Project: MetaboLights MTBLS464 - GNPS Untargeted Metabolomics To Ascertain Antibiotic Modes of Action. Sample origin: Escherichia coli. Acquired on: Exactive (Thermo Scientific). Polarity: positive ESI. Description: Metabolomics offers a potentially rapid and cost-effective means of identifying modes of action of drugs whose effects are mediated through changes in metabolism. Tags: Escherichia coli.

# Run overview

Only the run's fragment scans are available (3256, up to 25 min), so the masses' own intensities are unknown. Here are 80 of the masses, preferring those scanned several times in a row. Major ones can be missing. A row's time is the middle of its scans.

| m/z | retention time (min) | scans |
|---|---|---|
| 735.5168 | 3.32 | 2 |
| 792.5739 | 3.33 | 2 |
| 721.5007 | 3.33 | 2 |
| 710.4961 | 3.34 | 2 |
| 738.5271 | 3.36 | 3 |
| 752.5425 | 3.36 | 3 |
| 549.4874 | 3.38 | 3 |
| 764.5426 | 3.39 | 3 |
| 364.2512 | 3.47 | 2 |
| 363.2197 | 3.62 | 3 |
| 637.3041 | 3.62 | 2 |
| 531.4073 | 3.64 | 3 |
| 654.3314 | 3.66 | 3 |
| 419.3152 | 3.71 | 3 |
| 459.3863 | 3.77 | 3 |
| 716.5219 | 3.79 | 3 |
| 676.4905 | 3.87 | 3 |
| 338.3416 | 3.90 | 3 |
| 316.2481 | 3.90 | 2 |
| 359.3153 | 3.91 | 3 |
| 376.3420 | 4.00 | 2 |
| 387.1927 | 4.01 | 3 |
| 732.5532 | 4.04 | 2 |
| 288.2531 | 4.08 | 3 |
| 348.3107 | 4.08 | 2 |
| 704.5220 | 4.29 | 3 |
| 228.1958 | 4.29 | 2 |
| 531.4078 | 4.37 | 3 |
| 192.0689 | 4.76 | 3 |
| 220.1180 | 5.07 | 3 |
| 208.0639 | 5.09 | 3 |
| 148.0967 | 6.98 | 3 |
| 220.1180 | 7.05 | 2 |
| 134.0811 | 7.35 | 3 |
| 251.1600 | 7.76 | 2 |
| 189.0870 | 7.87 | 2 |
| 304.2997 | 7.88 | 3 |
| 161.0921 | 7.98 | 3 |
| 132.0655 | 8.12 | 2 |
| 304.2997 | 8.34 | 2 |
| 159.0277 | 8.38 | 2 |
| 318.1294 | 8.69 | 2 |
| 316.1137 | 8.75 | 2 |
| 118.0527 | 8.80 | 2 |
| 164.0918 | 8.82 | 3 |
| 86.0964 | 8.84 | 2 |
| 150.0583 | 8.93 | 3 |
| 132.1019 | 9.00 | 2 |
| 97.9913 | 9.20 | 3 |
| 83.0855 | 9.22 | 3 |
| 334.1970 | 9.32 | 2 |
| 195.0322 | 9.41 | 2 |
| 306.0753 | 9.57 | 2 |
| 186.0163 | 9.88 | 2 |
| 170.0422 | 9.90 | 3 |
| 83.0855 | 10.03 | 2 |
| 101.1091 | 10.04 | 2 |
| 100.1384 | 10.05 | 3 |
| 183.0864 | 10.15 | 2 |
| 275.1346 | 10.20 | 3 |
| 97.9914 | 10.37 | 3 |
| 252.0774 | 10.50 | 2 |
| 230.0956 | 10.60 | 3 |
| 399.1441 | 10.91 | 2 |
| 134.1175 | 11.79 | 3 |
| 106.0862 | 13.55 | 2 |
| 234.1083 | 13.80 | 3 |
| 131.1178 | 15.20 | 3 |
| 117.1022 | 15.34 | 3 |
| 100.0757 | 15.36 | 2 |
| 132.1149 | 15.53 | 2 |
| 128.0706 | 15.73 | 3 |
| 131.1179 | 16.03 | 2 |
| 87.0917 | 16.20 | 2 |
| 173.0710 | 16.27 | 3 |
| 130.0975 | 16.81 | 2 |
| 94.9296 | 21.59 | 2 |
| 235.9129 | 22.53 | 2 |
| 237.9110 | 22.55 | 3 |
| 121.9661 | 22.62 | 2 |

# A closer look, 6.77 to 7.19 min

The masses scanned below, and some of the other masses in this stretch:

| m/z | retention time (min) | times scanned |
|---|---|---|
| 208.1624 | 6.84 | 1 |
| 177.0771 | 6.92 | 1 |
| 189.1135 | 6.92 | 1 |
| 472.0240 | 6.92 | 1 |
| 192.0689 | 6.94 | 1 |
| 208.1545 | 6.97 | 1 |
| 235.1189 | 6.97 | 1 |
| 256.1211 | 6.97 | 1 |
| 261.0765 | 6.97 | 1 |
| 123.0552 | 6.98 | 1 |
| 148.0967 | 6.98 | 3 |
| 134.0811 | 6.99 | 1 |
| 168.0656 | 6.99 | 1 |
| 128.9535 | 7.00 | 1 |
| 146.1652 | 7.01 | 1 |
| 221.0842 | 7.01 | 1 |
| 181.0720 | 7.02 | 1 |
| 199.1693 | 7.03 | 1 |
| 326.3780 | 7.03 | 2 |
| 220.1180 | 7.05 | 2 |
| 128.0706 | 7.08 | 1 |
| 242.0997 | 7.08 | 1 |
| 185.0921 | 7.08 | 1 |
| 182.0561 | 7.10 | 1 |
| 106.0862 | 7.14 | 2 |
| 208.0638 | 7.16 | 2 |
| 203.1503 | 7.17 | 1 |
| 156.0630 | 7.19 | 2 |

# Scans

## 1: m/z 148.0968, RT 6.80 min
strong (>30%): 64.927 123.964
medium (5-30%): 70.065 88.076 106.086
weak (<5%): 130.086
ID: Composition C6H14NO3+; not identified further. Much of the strong signal is not assigned to this ion.

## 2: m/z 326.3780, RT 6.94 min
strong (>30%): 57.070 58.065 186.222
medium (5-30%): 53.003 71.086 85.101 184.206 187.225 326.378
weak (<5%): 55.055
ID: Composition C22H48N+; not identified further. Class: Organonitrogen compounds.
Fragment ions:
  m/z 326.378 C22H48N+ precursor
  m/z 186.222 C12H28N+
  m/z 184.206 C12H26N+
  m/z 85.101 C6H13+
  m/z 71.086 C5H11+
  m/z 58.065 C3H8N+
  m/z 57.070 C4H9+
  m/z 55.055 C4H7+

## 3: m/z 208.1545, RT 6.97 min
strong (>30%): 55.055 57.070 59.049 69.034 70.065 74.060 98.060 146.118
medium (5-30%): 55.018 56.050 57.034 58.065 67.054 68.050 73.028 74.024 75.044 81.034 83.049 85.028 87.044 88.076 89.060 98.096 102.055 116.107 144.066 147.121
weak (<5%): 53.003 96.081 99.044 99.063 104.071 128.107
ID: Composition C9H22NO4+; not identified further.
Fragment ions:
  m/z 146.118 C7H16NO2+ (loss of C2H6O2)
  m/z 128.107 C7H14NO+
  m/z 116.107 C6H14NO+ (loss of C3H8O3)
  m/z 104.071 C4H10NO2+
  m/z 102.055 C4H8NO2+
  m/z 99.044 C5H7O2+
  m/z 98.096 C6H12N+
  m/z 98.060 C5H8NO+
  m/z 96.081 C6H10N+
  m/z 89.060 C4H9O2+
  m/z 88.076 C4H10NO+
  m/z 87.044 C4H7O2+
  m/z 85.028 C4H5O2+
  m/z 83.049 C5H7O+
  m/z 81.034 C5H5O+
  m/z 75.044 C3H7O2+
  m/z 74.060 C3H8NO+
  m/z 74.024 C2H4NO2+
  m/z 73.028 C3H5O2+
  m/z 70.065 C4H8N+
  m/z 69.034 C4H5O+
  m/z 68.050 C4H6N+
  m/z 67.054 C5H7+
  m/z 59.049 C3H7O+
  m/z 58.065 C3H8N+
  m/z 57.070 C4H9+
  m/z 57.034 C3H5O+
  m/z 56.050 C3H6N+
  m/z 55.055 C4H7+
  m/z 55.018 C3H3O+
  m/z 53.003 C3HO+

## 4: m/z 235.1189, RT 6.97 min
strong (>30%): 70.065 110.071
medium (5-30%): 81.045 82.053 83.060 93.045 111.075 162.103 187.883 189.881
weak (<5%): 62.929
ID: C11H14N4O2, seen as [M+H]+. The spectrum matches Cyclo(his-pro), O=C1NC(Cc2cnc[nH]2)C(=O)N2CCCC12 (MSI level 2).
Fragment ions:
  m/z 162.103 C9H12N3+ (loss of C2H3NO2)
  m/z 110.071 C5H8N3+ histidine immonium
  m/z 93.045 C5H5N2+
  m/z 83.060 C4H7N2+
  m/z 81.045 C4H5N2+
  m/z 70.065 C4H8N+ pyrrolinium (proline/pyrrolidine immonium)

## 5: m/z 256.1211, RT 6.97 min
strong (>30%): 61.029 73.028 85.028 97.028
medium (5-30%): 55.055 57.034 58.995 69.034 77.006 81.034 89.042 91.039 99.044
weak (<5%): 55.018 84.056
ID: Tentatively IPTG, CC(C)SC1OC(CO)C(O)C(O)C1O (C9H18O5S, [M+NH4]+). Class: Organooxygen compounds.
Possible structures for C9H18O5S [M+NH4]+ (probability):
  IPTG, CC(C)SC1OC(CO)C(O)C(O)C1O (0.56)
  2-(hydroxymethyl)-6-propylsulfanyloxane-3,4,5-triol, CCCSC1OC(CO)C(O)C(O)C1O (0.03)
  not listed (0.41)
Fragment ions:
  m/z 99.044 C5H7O2+
  m/z 97.028 C5H5O2+
  m/z 91.039 C3H7O3+
  m/z 89.042 C4H9S+
  m/z 85.028 C4H5O2+
  m/z 81.034 C5H5O+
  m/z 77.006 C2H5OS+
  m/z 73.028 C3H5O2+
  m/z 69.034 C4H5O+
  m/z 61.029 C2H5O2+
  m/z 58.995 C2H3S+
  m/z 57.034 C3H5O+
  m/z 55.055 C4H7+
  m/z 55.018 C3H3O+

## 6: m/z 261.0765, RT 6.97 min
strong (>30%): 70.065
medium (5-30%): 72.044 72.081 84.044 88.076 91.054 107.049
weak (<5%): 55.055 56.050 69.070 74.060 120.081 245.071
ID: Comes out with scan 5, and together they fit one molecule, C9H18O5S, as [M+NH4]+ there and [M+Na]+ here. Going by this scan only: Tentative formulas, best first: C12H15ClN2NaO+ 0.08. Low-mass fragments fit 107.049 C7H7O+, 91.054 C7H7+, 88.076 C4H10NO+, 84.044 C4H6NO+, 72.081 C4H10N+, 72.044 C3H6NO+, 70.065 C4H8N+.

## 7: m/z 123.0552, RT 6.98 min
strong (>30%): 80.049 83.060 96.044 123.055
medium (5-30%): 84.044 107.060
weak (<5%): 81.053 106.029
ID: Likely Nicotinamide, NC(=O)c1cccnc1 (C6H6N2O, [M+H]+). Class: Pyridines and derivatives.
Possible structures for C6H6N2O [M+H]+ (probability):
  Nicotinamide, NC(=O)c1cccnc1 (0.82)
  not listed (0.18)
Fragment ions:
  m/z 123.055 C6H7N2O+ precursor
  m/z 106.029 C6H4NO+ (loss of NH3)
  m/z 96.044 C5H6NO+ (loss of HCN)
  m/z 84.044 C4H6NO+ (loss of C2HN)
  m/z 80.049 C5H6N+ (loss of HNCO)

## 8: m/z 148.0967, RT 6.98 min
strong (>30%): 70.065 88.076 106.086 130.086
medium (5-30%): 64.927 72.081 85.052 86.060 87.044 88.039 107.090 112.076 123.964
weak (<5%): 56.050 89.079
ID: Composition C6H14NO3+; not identified further.
Fragment ions:
  m/z 130.086 C6H12NO2+ (loss of H2O)
  m/z 112.076 C6H10NO+ (loss of 2 H2O)
  m/z 106.086 C4H12NO2+ (loss of C2H2O)
  m/z 88.076 C4H10NO+ (loss of C2H4O2)
  m/z 88.039 C3H6NO2+ (loss of C3H8O)
  m/z 87.044 C4H7O2+ (loss of C2H7NO)
  m/z 86.060 C4H8NO+ (loss of C2H6O2)
  m/z 72.081 C4H10N+ (loss of C2H4O3)
  m/z 70.065 C4H8N+ (loss of C2H6O3)
  m/z 56.050 C3H6N+ (loss of C3H8O3)

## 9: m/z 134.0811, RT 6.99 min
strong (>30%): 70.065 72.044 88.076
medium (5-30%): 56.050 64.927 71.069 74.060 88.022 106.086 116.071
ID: [M+H]+ of C5H11NO3: N,N-Bis(2-hydroxyethyl)formamide, O=CN(CCO)CCO, or an isomer much like it. Class: Carboxylic acids and derivatives.
Possible structures for C5H11NO3 [M+H]+ (probability):
  N,N-Bis(2-hydroxyethyl)formamide, O=CN(CCO)CCO (0.28)
  not listed (0.72)
Fragment ions:
  m/z 116.071 C5H10NO2+ (loss of H2O)
  m/z 106.086 C4H12NO2+ (loss of CO)
  m/z 88.076 C4H10NO+ (loss of CH2O2)
  m/z 74.060 C3H8NO+ (loss of C2H4O2)
  m/z 72.044 C3H6NO+ (loss of C2H6O2)
  m/z 70.065 C4H8N+ (loss of CH2O2 + H2O)
  m/z 56.050 C3H6N+ (loss of C2H6O3)

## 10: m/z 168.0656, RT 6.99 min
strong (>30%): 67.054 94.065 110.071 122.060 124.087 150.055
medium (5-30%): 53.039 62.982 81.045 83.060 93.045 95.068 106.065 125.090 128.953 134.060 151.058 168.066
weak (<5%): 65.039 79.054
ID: Tentatively Pyridoxal, Cc1ncc(CO)c(C=O)c1O or a related isomer (C8H9NO3, [M+H]+).
Possible structures for C8H9NO3 [M+H]+ (probability):
  Pyridoxal, Cc1ncc(CO)c(C=O)c1O (0.25)
  not listed (0.75)
Fragment ions:
  m/z 168.066 C8H10NO3+ precursor
  m/z 150.055 C8H8NO2+ (loss of H2O)
  m/z 122.060 C7H8NO+ (loss of CH2O2)
  m/z 106.065 C7H8N+ (loss of CH2O3)
  m/z 94.065 C6H8N+ (loss of C2H2O3)
  m/z 79.054 C6H7+ (loss of C2H3NO3)
  m/z 67.054 C5H7+
  m/z 65.039 C5H5+
  m/z 53.039 C4H5+

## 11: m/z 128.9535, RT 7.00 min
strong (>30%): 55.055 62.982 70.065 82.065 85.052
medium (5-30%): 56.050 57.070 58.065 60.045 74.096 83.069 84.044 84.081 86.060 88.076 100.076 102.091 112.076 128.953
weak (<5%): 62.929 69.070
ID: No confident match or formula.

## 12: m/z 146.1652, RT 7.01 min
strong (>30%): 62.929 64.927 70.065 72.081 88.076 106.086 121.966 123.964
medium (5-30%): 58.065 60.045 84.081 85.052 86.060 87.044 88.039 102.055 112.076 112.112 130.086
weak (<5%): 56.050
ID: Ion formula probably C7H20N3+. This spectrum alone may not be enough to confirm it. Much of the strong signal is not assigned to this ion.

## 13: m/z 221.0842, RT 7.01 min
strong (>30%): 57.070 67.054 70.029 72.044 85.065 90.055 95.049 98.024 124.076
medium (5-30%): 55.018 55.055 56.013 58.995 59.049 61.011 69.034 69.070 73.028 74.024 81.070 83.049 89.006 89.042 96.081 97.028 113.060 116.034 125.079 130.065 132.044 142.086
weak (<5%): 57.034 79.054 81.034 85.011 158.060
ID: Ion formula probably C9H17O4S+. This spectrum alone may not be enough to confirm it. Much of the strong signal is not assigned to this ion.

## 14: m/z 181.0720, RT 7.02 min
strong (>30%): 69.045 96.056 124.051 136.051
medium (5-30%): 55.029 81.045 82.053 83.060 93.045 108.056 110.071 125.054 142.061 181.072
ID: C7H9N4O2+; most likely C7H8N4O2 as [M+H]+. No structure assigned.
Fragment ions:
  m/z 181.072 C7H9N4O2+ precursor
  m/z 142.061 C5H8N3O2+ (loss of C2HN)
  m/z 136.051 C6H6N3O+ (loss of CH3NO)
  m/z 124.051 C5H6N3O+ (loss of C2H3NO)
  m/z 110.071 C5H8N3+ (loss of C2HNO2)
  m/z 108.056 C5H6N3+ (loss of C2H3NO2)
  m/z 96.056 C4H6N3+ (loss of C3H3NO2)
  m/z 93.045 C5H5N2+ (loss of C2H4N2O2)
  m/z 83.060 C4H7N2+ (loss of C3H2N2O2)
  m/z 81.045 C4H5N2+
  m/z 69.045 C3H5N2+
  m/z 55.029 C2H3N2+

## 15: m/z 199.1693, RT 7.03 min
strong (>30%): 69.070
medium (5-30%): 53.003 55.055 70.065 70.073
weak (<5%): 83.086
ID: Low-mass fragments fit 69.070 C5H9+, 55.055 C4H7+.

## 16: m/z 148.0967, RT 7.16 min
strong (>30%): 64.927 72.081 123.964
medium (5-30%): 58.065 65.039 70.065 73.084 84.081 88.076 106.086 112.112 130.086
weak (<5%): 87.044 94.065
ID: Composition C6H14NO3+; not identified further. A better scan would help confirm this. Much of the strong signal is not assigned to this ion.

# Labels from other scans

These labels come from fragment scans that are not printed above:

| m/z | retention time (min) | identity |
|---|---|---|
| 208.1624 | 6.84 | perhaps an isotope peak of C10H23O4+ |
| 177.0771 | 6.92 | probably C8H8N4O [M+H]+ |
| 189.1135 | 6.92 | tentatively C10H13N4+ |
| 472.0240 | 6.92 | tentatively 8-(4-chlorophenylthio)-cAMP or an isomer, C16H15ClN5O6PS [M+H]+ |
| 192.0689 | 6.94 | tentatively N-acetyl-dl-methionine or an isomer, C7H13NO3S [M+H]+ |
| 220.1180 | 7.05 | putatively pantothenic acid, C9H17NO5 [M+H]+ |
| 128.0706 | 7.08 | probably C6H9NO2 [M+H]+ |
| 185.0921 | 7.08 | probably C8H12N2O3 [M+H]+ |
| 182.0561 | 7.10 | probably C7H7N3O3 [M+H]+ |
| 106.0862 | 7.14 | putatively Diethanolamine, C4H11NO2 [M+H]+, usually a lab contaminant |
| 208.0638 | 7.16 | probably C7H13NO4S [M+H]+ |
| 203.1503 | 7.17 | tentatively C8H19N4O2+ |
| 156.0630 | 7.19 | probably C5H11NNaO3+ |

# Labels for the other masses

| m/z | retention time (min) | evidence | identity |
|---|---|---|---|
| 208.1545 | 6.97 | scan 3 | C9H22NO4+ |
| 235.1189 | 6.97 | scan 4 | putatively Cyclo(his-pro), C11H14N4O2 [M+H]+ |
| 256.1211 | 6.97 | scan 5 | tentatively IPTG, C9H18O5S [M+NH4]+, usually a lab contaminant |
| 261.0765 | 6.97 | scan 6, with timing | probably [M+Na]+ of the molecule that gives 256.1211 (tentatively IPTG), usually a lab contaminant |
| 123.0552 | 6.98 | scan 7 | likely Nicotinamide, C6H6N2O [M+H]+ |
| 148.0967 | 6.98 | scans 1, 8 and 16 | probably C6H14NO3+ (the spectrum may be mixed) |
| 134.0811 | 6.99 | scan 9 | N,N-Bis(2-hydroxyethyl)formamide or an isomer, C5H11NO3 [M+H]+, usually a lab contaminant |
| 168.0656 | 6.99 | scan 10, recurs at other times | tentatively Pyridoxal or an isomer, C8H9NO3 [M+H]+ (perhaps background, or a peak's tail) |
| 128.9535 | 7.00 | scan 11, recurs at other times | unknown (perhaps background, or a peak's tail) |
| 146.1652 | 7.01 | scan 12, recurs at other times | tentatively C7H20N3+ (the spectrum may be mixed) (perhaps background, or a peak's tail) |
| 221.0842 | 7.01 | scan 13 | tentatively C9H17O4S+ (the spectrum may be mixed) |
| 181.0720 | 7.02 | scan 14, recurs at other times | probably C7H8N4O2 [M+H]+ (perhaps background, or a peak's tail) |
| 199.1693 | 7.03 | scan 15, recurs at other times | unknown (perhaps background, or a peak's tail) |
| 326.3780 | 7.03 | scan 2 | C22H48N+ |
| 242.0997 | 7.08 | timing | probably [M+Na]+ of the molecule that gives 220.1180 (putatively pantothenic acid) |

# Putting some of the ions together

- At 6.97 min, 2 masses probably come from one molecule, tentatively IPTG (C9H18O5S), usually a lab contaminant: 256.1211 [M+NH4]+ and 261.0765 [M+Na]+.
- At 7.05 min, 2 masses probably come from one molecule, putatively pantothenic acid (C9H17NO5): 220.1180 [M+H]+ and 242.0997 [M+Na]+.